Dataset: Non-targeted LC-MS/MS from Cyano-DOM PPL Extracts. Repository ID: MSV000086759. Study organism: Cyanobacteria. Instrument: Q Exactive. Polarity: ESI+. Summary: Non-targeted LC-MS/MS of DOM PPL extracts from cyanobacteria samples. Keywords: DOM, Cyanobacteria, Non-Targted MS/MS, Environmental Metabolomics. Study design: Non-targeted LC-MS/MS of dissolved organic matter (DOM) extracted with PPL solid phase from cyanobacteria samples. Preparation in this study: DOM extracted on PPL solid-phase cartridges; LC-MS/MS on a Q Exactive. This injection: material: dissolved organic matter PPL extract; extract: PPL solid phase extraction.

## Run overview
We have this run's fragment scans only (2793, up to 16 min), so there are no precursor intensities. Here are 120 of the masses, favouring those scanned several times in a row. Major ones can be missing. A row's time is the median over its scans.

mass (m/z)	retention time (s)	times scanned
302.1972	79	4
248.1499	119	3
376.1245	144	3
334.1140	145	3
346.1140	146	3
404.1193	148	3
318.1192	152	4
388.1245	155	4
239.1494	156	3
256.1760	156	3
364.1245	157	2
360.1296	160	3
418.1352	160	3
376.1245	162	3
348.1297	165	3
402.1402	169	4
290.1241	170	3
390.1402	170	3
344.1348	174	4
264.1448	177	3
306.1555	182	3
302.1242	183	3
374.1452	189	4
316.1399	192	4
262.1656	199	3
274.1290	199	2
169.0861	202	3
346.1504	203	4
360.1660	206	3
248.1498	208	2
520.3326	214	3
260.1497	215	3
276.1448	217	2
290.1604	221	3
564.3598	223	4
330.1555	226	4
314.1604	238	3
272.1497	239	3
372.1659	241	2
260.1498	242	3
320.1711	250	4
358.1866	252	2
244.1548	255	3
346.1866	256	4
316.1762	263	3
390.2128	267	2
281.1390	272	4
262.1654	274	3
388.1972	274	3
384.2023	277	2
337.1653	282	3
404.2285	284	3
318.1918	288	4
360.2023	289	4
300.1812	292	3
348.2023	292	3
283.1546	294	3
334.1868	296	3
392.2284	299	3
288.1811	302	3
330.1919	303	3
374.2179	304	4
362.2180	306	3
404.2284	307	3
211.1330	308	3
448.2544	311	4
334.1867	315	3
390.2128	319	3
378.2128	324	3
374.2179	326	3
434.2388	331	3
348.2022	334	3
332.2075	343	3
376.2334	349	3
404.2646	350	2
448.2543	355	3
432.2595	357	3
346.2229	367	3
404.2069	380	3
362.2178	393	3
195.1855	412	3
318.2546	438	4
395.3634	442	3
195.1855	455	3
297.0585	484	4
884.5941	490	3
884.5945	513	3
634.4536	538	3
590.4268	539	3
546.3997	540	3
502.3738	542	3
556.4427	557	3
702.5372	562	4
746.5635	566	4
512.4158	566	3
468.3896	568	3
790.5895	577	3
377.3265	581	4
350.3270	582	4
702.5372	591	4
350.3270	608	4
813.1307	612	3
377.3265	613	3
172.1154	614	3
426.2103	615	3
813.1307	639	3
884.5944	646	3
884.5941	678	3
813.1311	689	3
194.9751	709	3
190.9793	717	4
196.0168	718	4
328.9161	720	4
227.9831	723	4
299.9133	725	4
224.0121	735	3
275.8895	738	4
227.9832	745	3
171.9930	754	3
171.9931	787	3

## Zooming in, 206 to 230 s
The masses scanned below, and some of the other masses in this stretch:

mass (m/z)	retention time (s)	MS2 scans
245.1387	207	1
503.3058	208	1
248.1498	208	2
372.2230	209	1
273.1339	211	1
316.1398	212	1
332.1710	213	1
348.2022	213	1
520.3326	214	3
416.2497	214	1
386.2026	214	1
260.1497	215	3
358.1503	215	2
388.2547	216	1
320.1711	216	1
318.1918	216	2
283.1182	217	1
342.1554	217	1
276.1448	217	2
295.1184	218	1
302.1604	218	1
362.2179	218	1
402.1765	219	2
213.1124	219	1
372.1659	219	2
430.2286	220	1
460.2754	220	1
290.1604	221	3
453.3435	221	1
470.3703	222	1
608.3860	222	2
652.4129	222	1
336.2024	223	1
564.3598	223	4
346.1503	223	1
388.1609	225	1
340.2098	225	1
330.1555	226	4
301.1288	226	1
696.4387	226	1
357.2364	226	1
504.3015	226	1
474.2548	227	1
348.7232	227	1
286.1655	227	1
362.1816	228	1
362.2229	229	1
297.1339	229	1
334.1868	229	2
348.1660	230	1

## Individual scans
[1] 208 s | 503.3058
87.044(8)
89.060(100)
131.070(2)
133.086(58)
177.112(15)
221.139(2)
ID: Neutral formula C22H46O12 ([M+H]+); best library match undecaethylene glycol, SMILES O(CCOCCO)CCOCCOCCOCCOCCOCCOCCOCCOCCO. Belongs to Organooxygen compounds.
Peaks:
  221.139 C10H21O5+ (*CCOCCOCCOCCOCCO)
  177.112 C8H17O4+ (*CCOCCOCCOCCO)
  133.086 C6H13O3+ (*CCOCCOCCO)
  131.070 C6H11O3+
  89.060 C4H9O2+ (*CCOCCO)
  87.044 C4H7O2+

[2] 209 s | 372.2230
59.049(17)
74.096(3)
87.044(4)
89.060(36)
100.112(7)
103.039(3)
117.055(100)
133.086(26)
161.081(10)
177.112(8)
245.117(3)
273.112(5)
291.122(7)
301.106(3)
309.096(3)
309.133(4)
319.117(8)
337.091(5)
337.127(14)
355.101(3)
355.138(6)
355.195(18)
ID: [M+NH4]+ of C15H30O9, probably COC(=O)COCCOCCOCCOCCOCCOCCO.
Peaks:
  355.195 C15H31O9+
  177.112 C8H17O4+ (*CCOCCOCCOCCO)
  161.081 C7H13O4+
  133.086 C6H13O3+ (*CCOCCOCCO)
  117.055 C5H9O3+
  89.060 C4H9O2+ (*CCOCCO)
  87.044 C4H7O2+
  59.049 C3H7O+
Ranked candidates for C15H30O9 [M+NH4]+:
  COC(=O)COCCOCCOCCOCCOCCOCCO: 0.70
  O=C(O)CCOCCOCCOCCOCCOCCOCCO: 0.05
  not listed: 0.25

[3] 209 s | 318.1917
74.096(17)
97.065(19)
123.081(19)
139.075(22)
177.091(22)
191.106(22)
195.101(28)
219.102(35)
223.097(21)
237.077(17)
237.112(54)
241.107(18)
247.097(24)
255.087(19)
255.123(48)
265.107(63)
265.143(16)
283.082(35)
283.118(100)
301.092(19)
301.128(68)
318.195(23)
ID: Best ion formula, uncertain: C15H28NO6+.
Peaks:
  318.195 precursor
  265.143 C15H21O4+
  255.123 C13H19O5+
  241.107 C12H17O5+
  237.112 C13H17O4+
  223.097 C12H15O4+
  219.102 C13H15O3+
  191.106 C12H15O2+
  139.075 C8H11O2+
  123.081 C8H11O+
  97.065 C6H9O+

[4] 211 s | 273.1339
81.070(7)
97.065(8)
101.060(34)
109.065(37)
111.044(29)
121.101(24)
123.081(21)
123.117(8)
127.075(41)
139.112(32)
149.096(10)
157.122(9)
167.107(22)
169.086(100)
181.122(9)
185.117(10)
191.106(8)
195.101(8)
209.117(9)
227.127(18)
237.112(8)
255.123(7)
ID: Ion C13H21O6+, likely [M+H]+ of C13H20O6; structure open.
Peaks:
  255.123 C13H19O5+
  237.112 C13H17O4+
  227.127 C12H19O4+
  209.117 C12H17O3+
  195.101 C11H15O3+
  191.106 C12H15O2+
  185.117 C10H17O3+
  181.122 C11H17O2+
  169.086 C9H13O3+
  167.107 C10H15O2+
  157.122 C9H17O2+
  149.096 C10H13O+
  139.112 C9H15O+
  127.075 C7H11O2+
  123.117 C9H15+
  123.081 C8H11O+
  121.101 C9H13+
  111.044 C6H7O2+
  109.065 C7H9O+
  101.060 C5H9O2+
  97.065 C6H9O+
  81.070 C6H9+

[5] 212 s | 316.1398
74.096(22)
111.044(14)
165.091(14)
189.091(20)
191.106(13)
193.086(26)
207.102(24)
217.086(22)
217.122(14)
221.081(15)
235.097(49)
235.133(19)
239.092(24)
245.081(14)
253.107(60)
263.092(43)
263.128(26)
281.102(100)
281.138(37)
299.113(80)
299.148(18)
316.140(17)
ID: Ion formula C14H22NO7+; adduct and structure open.
Peaks:
  316.140 precursor
  299.113 C14H19O7+
  281.102 C14H17O6+
  263.092 C14H15O5+
  253.107 C13H17O5+
  245.081 C14H13O4+
  239.092 C12H15O5+
  235.097 C13H15O4+
  221.081 C12H13O4+
  217.086 C13H13O3+
  207.102 C12H15O3+
  193.086 C11H13O3+
  191.106 C12H15O2+
  189.091 C12H13O2+
  165.091 C10H13O2+
  111.044 C6H7O2+

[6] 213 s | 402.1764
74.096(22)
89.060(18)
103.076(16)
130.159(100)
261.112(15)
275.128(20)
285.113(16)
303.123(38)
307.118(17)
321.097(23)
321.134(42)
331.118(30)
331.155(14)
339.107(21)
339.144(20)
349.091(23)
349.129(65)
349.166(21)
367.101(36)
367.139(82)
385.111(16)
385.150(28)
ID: Ion formula C18H28NO9+; adduct and structure open.
Peaks:
  385.150 C18H25O9+
  367.139 C18H23O8+
  349.129 C18H21O7+
  339.144 C17H23O7+
  339.107 C16H19O8+
  331.118 C18H19O6+
  321.134 C17H21O6+
  321.097 C16H17O7+
  307.118 C16H19O6+
  303.123 C17H19O5+
  285.113 C17H17O4+
  275.128 C16H19O4+
  261.112 C15H17O4+
  103.076 C5H11O2+
  89.060 C4H9O2+

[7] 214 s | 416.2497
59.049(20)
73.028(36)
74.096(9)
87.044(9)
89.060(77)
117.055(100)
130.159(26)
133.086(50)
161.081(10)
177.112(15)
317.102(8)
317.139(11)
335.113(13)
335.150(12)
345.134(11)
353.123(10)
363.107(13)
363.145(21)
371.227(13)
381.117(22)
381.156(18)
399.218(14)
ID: Ion formula C17H38NO10+; adduct and structure open. Likely class: Carboxylic acids and derivatives.
Peaks:
  371.227 C16H35O9+
  177.112 C8H17O4+
  161.081 C7H13O4+
  133.086 C6H13O3+
  117.055 C5H9O3+
  89.060 C4H9O2+
  87.044 C4H7O2+
  73.028 C3H5O2+
  59.049 C3H7O+

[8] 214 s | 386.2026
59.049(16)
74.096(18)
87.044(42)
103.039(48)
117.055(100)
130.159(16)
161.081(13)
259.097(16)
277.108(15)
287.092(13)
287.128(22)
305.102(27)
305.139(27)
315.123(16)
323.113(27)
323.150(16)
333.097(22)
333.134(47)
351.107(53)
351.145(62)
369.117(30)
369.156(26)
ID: [M+NH4]+ of C15H28O10; a weak lead is COC(=O)COCCOCCOCCOCCOCCOCC(=O)O or something close to it. Some main peaks are unassigned, so the spectrum may be mixed.

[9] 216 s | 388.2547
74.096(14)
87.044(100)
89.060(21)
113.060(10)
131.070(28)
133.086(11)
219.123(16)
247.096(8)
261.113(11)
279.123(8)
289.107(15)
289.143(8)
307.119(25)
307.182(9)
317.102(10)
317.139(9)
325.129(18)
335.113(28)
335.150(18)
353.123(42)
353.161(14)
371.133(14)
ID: Ion formula C16H38NO9+; adduct and structure open. This scan alone may not settle the call. Some main peaks are unassigned, so the spectrum may be mixed.

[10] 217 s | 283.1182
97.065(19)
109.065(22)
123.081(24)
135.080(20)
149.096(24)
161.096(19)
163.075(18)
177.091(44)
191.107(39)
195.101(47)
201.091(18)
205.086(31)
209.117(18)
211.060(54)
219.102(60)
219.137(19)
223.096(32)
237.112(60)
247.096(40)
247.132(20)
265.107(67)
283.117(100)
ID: Ion formula C14H19O6+; adduct and structure open.
Peaks:
  283.117 precursor
  265.107 C14H17O5+
  247.096 C14H15O4+
  237.112 C13H17O4+
  223.096 C12H15O4+
  219.102 C13H15O3+
  211.060 C10H11O5+
  209.117 C12H17O3+
  205.086 C12H13O3+
  201.091 C13H13O2+
  195.101 C11H15O3+
  191.107 C12H15O2+
  177.091 C11H13O2+
  163.075 C10H11O2+
  161.096 C11H13O+
  149.096 C10H13O+
  135.080 C9H11O+
  123.081 C8H11O+
  109.065 C7H9O+
  97.065 C6H9O+

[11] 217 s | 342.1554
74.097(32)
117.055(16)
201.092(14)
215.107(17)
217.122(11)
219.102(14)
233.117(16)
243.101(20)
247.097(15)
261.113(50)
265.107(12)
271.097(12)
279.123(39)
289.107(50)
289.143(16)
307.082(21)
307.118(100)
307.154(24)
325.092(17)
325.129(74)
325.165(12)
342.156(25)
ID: Ion formula C16H24NO7+; adduct and structure open.
Peaks:
  342.156 precursor
  325.129 C16H21O7+
  307.118 C16H19O6+
  289.107 C16H17O5+
  279.123 C15H19O5+
  271.097 C16H15O4+
  265.107 C14H17O5+
  261.113 C15H17O4+
  247.097 C14H15O4+
  243.101 C15H15O3+
  233.117 C14H17O3+
  219.102 C13H15O3+
  217.122 C14H17O2+
  215.107 C14H15O2+
  201.092 C13H13O2+
  117.055 C5H9O3+

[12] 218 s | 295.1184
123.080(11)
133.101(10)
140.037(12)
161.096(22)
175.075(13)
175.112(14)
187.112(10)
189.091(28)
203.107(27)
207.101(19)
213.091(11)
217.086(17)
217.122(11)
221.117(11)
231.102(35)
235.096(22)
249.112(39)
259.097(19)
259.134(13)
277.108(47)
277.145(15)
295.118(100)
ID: Ion formula C15H19O6+; adduct and structure open.
Peaks:
  295.118 precursor
  277.108 C15H17O5+
  259.097 C15H15O4+
  249.112 C14H17O4+
  235.096 C13H15O4+
  231.102 C14H15O3+
  221.117 C13H17O3+
  217.122 C14H17O2+
  217.086 C13H13O3+
  213.091 C14H13O2+
  207.101 C12H15O3+
  203.107 C13H15O2+
  189.091 C12H13O2+
  187.112 C13H15O+
  175.112 C12H15O+
  175.075 C11H11O2+
  161.096 C11H13O+
  133.101 C10H13+
  123.080 C8H11O+

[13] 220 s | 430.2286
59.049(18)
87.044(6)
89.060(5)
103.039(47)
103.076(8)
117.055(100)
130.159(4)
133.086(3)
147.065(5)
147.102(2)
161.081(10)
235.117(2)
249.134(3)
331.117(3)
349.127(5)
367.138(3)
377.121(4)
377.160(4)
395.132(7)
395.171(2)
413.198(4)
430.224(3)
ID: [M+NH4]+ of C17H32O11, probably COC(=O)COCCOCCOCCOCCOCCOCCOCC(=O)O.
Peaks:
  430.224 precursor
  161.081 C7H13O4+ (*CCOCCOCC(=O)OC)
  147.065 C6H11O4+
  117.055 C5H9O3+ (*CCOCC(=O)OC)
  103.076 C5H11O2+
  103.039 C4H7O3+
  89.060 C4H9O2+
  87.044 C4H7O2+
  59.049 C3H7O+
Ranked candidates for C17H32O11 [M+NH4]+:
  COC(=O)COCCOCCOCCOCCOCCOCCOCC(=O)O: 0.72
  not listed: 0.28

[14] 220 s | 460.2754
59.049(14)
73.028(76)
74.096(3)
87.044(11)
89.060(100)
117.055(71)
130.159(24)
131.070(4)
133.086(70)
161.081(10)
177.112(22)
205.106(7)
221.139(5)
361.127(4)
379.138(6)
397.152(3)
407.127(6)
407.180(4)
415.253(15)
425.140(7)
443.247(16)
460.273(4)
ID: Ion formula C19H42NO11+; adduct and structure open.
Peaks:
  460.273 precursor
  443.247 C19H39O11+
  415.253 C18H39O10+
  221.139 C10H21O5+
  205.106 C9H17O5+
  177.112 C8H17O4+
  161.081 C7H13O4+
  133.086 C6H13O3+
  117.055 C5H9O3+
  89.060 C4H9O2+
  87.044 C4H7O2+
  73.028 C3H5O2+
  59.049 C3H7O+

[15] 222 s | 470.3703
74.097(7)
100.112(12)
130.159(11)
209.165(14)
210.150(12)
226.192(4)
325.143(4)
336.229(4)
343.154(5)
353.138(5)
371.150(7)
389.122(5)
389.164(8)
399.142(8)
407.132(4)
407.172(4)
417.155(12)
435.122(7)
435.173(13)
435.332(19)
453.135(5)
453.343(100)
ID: [M+NH4]+ of C24H44N4O4; a weak lead is O=C1CCCCC(=O)NCCCCCCNC(=O)CCCCC(=O)NCCCCCCN1 or something close to it.
Peaks:
  453.343 C24H45N4O4+
  435.332 C24H43N4O3+
  226.192 C12H24N3O+
  210.150 C12H20NO2+
  209.165 C12H21N2O+
  130.159 C8H20N+
  100.112 C6H14N+
  74.097 C4H12N+
Ranked candidates for C24H44N4O4 [M+NH4]+:
  O=C1CCCCC(=O)NCCCCCCNC(=O)CCCCC(=O)NCCCCCCN1: 0.32
  not listed: 0.68

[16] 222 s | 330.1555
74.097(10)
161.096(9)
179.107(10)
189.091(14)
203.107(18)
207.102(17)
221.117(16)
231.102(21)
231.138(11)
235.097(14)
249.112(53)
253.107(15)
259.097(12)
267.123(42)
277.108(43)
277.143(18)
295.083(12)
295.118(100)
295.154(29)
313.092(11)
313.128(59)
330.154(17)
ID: Ion C15H24NO7+, likely [M+NH4]+ of C15H20O7; structure open.
Peaks:
  330.154 precursor
  313.128 C15H21O7+
  295.118 C15H19O6+
  277.108 C15H17O5+
  267.123 C14H19O5+
  259.097 C15H15O4+
  253.107 C13H17O5+
  249.112 C14H17O4+
  235.097 C13H15O4+
  231.102 C14H15O3+
  221.117 C13H17O3+
  207.102 C12H15O3+
  203.107 C13H15O2+
  189.091 C12H13O2+
  179.107 C11H15O2+
  161.096 C11H13O+

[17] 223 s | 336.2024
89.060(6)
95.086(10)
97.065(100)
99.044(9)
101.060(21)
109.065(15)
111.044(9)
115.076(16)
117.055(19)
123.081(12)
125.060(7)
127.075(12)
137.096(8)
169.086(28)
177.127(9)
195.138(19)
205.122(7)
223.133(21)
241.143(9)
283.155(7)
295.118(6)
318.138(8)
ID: Ion C15H30NO7+, likely [M+NH4]+ of C15H26O7; structure open.
Peaks:
  283.155 C15H23O5+
  241.143 C13H21O4+
  223.133 C13H19O3+
  205.122 C13H17O2+
  195.138 C12H19O2+
  177.127 C12H17O+
  169.086 C9H13O3+
  137.096 C9H13O+
  127.075 C7H11O2+
  125.060 C7H9O2+
  123.081 C8H11O+
  117.055 C5H9O3+
  115.076 C6H11O2+
  111.044 C6H7O2+
  109.065 C7H9O+
  101.060 C5H9O2+
  99.044 C5H7O2+
  97.065 C6H9O+
  95.086 C7H11+
  89.060 C4H9O2+

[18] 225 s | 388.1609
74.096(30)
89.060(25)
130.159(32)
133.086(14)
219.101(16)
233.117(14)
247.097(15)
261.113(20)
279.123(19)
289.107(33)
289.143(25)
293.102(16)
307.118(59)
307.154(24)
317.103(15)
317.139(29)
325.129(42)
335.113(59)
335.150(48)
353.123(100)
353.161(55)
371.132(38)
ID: Ion formula C17H26NO9+; adduct and structure open.
Peaks:
  371.132 C17H23O9+
  353.123 C17H21O8+
  335.113 C17H19O7+
  325.129 C16H21O7+
  317.103 C17H17O6+
  307.118 C16H19O6+
  293.102 C15H17O6+
  289.107 C16H17O5+
  279.123 C15H19O5+
  261.113 C15H17O4+
  247.097 C14H15O4+
  233.117 C14H17O3+
  219.101 C13H15O3+
  133.086 C6H13O3+
  89.060 C4H9O2+

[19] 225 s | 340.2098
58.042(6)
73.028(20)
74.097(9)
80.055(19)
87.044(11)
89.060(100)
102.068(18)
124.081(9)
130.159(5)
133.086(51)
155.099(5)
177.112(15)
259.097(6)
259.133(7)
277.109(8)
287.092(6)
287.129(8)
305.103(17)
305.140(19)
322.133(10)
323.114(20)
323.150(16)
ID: Low-mass fragments fit 130.159 C8H20N+, 89.060 C4H9O2+, 87.044 C4H7O2+, 74.097 C4H12N+, 73.028 C3H5O2+. Commonly read as 89.060 (polyethylene glycol unit), though other structures fit.

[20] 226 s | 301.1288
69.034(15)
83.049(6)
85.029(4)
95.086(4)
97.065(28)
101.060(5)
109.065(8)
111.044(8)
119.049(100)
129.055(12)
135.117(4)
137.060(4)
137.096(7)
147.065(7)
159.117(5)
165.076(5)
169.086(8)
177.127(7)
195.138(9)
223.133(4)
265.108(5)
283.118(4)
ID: Ion formula C14H21O7+; adduct and structure open. Likely class: Benzene and substituted derivatives.
Peaks:
  283.118 C14H19O6+
  265.108 C14H17O5+
  195.138 C12H19O2+
  177.127 C12H17O+
  169.086 C9H13O3+
  165.076 C6H13O5+
  159.117 C12H15+
  147.065 C6H11O4+
  137.096 C9H13O+
  135.117 C10H15+
  129.055 C6H9O3+
  119.049 C8H7O+
  111.044 C6H7O2+
  109.065 C7H9O+
  101.060 C5H9O2+
  97.065 C6H9O+
  95.086 C7H11+
  85.029 C4H5O2+
  83.049 C5H7O+
  69.034 C4H5O+

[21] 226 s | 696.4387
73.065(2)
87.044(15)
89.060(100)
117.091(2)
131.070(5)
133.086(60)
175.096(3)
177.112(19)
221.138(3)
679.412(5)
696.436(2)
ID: [M+NH4]+ of C30H62O16, probably HO-PEG15-OH, OCCOCCOCCOCCOCCOCCOCCOCCOCCOCCOCCOCCOCCOCCOCCO. Likely class: Organooxygen compounds.
Peaks:
  696.436 precursor
  679.412 C30H63O16+
  177.112 C8H17O4+ (*CCOCCOCCOCCO)
  133.086 C6H13O3+ (*CCOCCOCCO)
  131.070 C6H11O3+
  89.060 C4H9O2+ (*CCOCCO)
  87.044 C4H7O2+
Ranked candidates for C30H62O16 [M+NH4]+:
  HO-PEG15-OH, OCCOCCOCCOCCOCCOCCOCCOCCOCCOCCOCCOCCOCCOCCOCCO: 0.89
  not listed: 0.11

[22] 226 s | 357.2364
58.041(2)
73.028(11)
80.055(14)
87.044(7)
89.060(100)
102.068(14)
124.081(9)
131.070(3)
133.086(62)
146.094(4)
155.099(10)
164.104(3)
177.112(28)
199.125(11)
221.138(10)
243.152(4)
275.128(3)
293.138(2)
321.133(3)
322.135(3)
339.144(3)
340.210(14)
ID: Losses from the precursor: NH3 to 340.210. Low-mass fragments fit 89.060 C4H9O2+, 87.044 C4H7O2+, 73.028 C3H5O2+. Commonly read as 89.060 (polyethylene glycol unit), though other structures fit.

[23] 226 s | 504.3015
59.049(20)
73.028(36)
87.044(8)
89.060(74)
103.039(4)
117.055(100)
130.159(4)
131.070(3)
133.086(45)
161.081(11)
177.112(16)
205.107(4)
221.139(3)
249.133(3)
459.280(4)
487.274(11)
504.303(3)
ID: [M+NH4]+ of C21H42O12, probably COC(=O)COCCOCCOCCOCCOCCOCCOCCOCCOCCO. Likely class: Carboxylic acids and derivatives.
Peaks:
  504.303 precursor
  487.274 C21H43O12+
  205.107 C9H17O5+
  177.112 C8H17O4+ (*CCOCCOCCOCCO)
  161.081 C7H13O4+
  133.086 C6H13O3+ (*CCOCCOCCO)
  117.055 C5H9O3+
  89.060 C4H9O2+ (*CCOCCO)
  87.044 C4H7O2+
  73.028 C3H5O2+
  59.049 C3H7O+
Ranked candidates for C21H42O12 [M+NH4]+:
  COC(=O)COCCOCCOCCOCCOCCOCCOCCOCCOCCO: 0.77
  not listed: 0.23

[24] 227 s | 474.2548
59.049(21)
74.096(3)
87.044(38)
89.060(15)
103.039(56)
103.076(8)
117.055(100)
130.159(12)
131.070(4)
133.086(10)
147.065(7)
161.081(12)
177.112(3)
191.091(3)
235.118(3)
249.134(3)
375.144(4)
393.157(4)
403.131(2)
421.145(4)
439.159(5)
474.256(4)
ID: [M+NH4]+ of C19H36O12; a weak lead is COC(=O)COCCOCCOCCOCCOCCOCCOCCOCC(=O)O or something close to it. Likely class: Carboxylic acids and derivatives. This scan alone may not settle the call.
Peaks:
  474.256 precursor
  161.081 C7H13O4+
  147.065 C6H11O4+
  133.086 C6H13O3+
  131.070 C6H11O3+
  117.055 C5H9O3+
  103.076 C5H11O2+
  103.039 C4H7O3+
  89.060 C4H9O2+
  87.044 C4H7O2+
  59.049 C3H7O+
Ranked candidates for C19H36O12 [M+NH4]+:
  COC(=O)COCCOCCOCCOCCOCCOCCOCCOCC(=O)O: 0.19
  not listed: 0.81

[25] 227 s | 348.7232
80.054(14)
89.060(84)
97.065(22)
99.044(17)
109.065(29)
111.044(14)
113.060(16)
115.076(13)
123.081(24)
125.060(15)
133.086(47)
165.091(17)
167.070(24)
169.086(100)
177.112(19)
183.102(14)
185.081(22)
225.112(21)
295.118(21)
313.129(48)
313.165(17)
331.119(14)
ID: Low-mass fragments fit 89.060 C4H9O2+. Commonly read as 89.060 (polyethylene glycol unit), though other structures fit.

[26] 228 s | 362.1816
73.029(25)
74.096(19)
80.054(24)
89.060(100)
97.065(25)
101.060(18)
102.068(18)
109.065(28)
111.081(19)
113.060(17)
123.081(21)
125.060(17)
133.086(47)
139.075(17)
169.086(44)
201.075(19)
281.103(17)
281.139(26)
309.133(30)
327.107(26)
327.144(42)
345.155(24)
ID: Ion C16H28NO8+, likely [M+NH4]+ of C16H24O8; structure open.
Peaks:
  345.155 C16H25O8+
  327.144 C16H23O7+
  309.133 C16H21O6+
  281.139 C15H21O5+
  281.103 C14H17O6+
  201.075 C9H13O5+
  169.086 C9H13O3+
  139.075 C8H11O2+
  133.086 C6H13O3+
  125.060 C7H9O2+
  123.081 C8H11O+
  113.060 C6H9O2+
  111.081 C7H11O+
  109.065 C7H9O+
  101.060 C5H9O2+
  97.065 C6H9O+
  89.060 C4H9O2+
  73.029 C3H5O2+

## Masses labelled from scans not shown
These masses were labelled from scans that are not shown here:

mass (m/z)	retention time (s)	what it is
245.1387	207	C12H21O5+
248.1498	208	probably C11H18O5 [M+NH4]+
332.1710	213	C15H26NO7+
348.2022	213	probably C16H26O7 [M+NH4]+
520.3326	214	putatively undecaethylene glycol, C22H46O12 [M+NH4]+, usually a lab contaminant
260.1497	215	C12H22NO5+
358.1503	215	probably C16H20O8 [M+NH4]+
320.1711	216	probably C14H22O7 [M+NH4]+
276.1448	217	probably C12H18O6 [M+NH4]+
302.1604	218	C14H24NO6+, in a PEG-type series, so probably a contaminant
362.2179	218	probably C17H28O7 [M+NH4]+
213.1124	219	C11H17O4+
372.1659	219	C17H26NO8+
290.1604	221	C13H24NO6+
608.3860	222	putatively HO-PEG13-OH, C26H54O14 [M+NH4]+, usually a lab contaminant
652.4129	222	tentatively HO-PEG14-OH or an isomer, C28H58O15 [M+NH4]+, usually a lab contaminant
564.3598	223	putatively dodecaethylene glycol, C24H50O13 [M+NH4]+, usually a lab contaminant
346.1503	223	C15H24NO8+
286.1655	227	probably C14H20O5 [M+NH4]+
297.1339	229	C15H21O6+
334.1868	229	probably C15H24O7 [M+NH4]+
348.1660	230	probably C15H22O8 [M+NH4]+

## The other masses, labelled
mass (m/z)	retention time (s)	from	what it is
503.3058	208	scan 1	putatively undecaethylene glycol, C22H46O12 [M+H]+, usually a lab contaminant
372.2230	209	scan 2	likely COC(=O)COCCOCCOCCOCCOCCOCCO, C15H30O9 [M+NH4]+, usually a lab contaminant
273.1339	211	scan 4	probably C13H20O6 [M+H]+
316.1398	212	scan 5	C14H22NO7+
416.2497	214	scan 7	C17H38NO10+, in a PEG-type series, so probably a contaminant
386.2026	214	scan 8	tentatively COC(=O)COCCOCCOCCOCCOCCOCC(=O)O or an isomer, C15H28O10 [M+NH4]+ (the spectrum may be mixed), usually a lab contaminant
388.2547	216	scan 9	probably C16H38NO9+ (the spectrum may be mixed), in a PEG-type series, so probably a contaminant
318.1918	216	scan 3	tentatively C15H28NO6+
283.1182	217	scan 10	C14H19O6+
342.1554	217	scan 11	C16H24NO7+
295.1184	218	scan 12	C15H19O6+
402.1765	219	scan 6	C18H28NO9+
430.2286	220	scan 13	likely COC(=O)COCCOCCOCCOCCOCCOCCOCC(=O)O, C17H32O11 [M+NH4]+, usually a lab contaminant
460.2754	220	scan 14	C19H42NO11+, in a PEG-type series, so probably a contaminant
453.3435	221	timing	probably [M+H]+ of the molecule that gives 470.3703 (tentatively O=C1CCCCC(=O)NCCCCCCNC(=O)CCCCC(=O)NCCCCCCN1 or an isomer), usually a lab contaminant
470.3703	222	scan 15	tentatively O=C1CCCCC(=O)NCCCCCCNC(=O)CCCCC(=O)NCCCCCCN1 or an isomer, C24H44N4O4 [M+NH4]+, usually a lab contaminant
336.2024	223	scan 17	probably C15H26O7 [M+NH4]+
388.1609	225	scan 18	C17H26NO9+
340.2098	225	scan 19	unknown
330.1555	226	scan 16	probably C15H20O7 [M+NH4]+
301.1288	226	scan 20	C14H21O7+
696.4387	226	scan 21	likely HO-PEG15-OH, C30H62O16 [M+NH4]+, usually a lab contaminant
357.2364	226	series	probably a PEG-type polymer or detergent, in a series 44.026 Da apart in neutral mass
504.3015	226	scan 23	likely COC(=O)COCCOCCOCCOCCOCCOCCOCCOCCOCCO, C21H42O12 [M+NH4]+, usually a lab contaminant
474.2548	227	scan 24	tentatively COC(=O)COCCOCCOCCOCCOCCOCCOCCOCC(=O)O or an isomer, C19H36O12 [M+NH4]+, usually a lab contaminant
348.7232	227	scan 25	unknown
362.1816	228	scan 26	probably C16H24O8 [M+NH4]+
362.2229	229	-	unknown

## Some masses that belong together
- At 222 s, 2 masses probably come from one molecule, tentatively O=C1CCCCC(=O)NCCCCCCNC(=O)CCCCC(=O)NCCCCCCN1 or an isomer (C24H44N4O4), usually a lab contaminant: 470.3703 [M+NH4]+ and 453.3435 [M+H]+.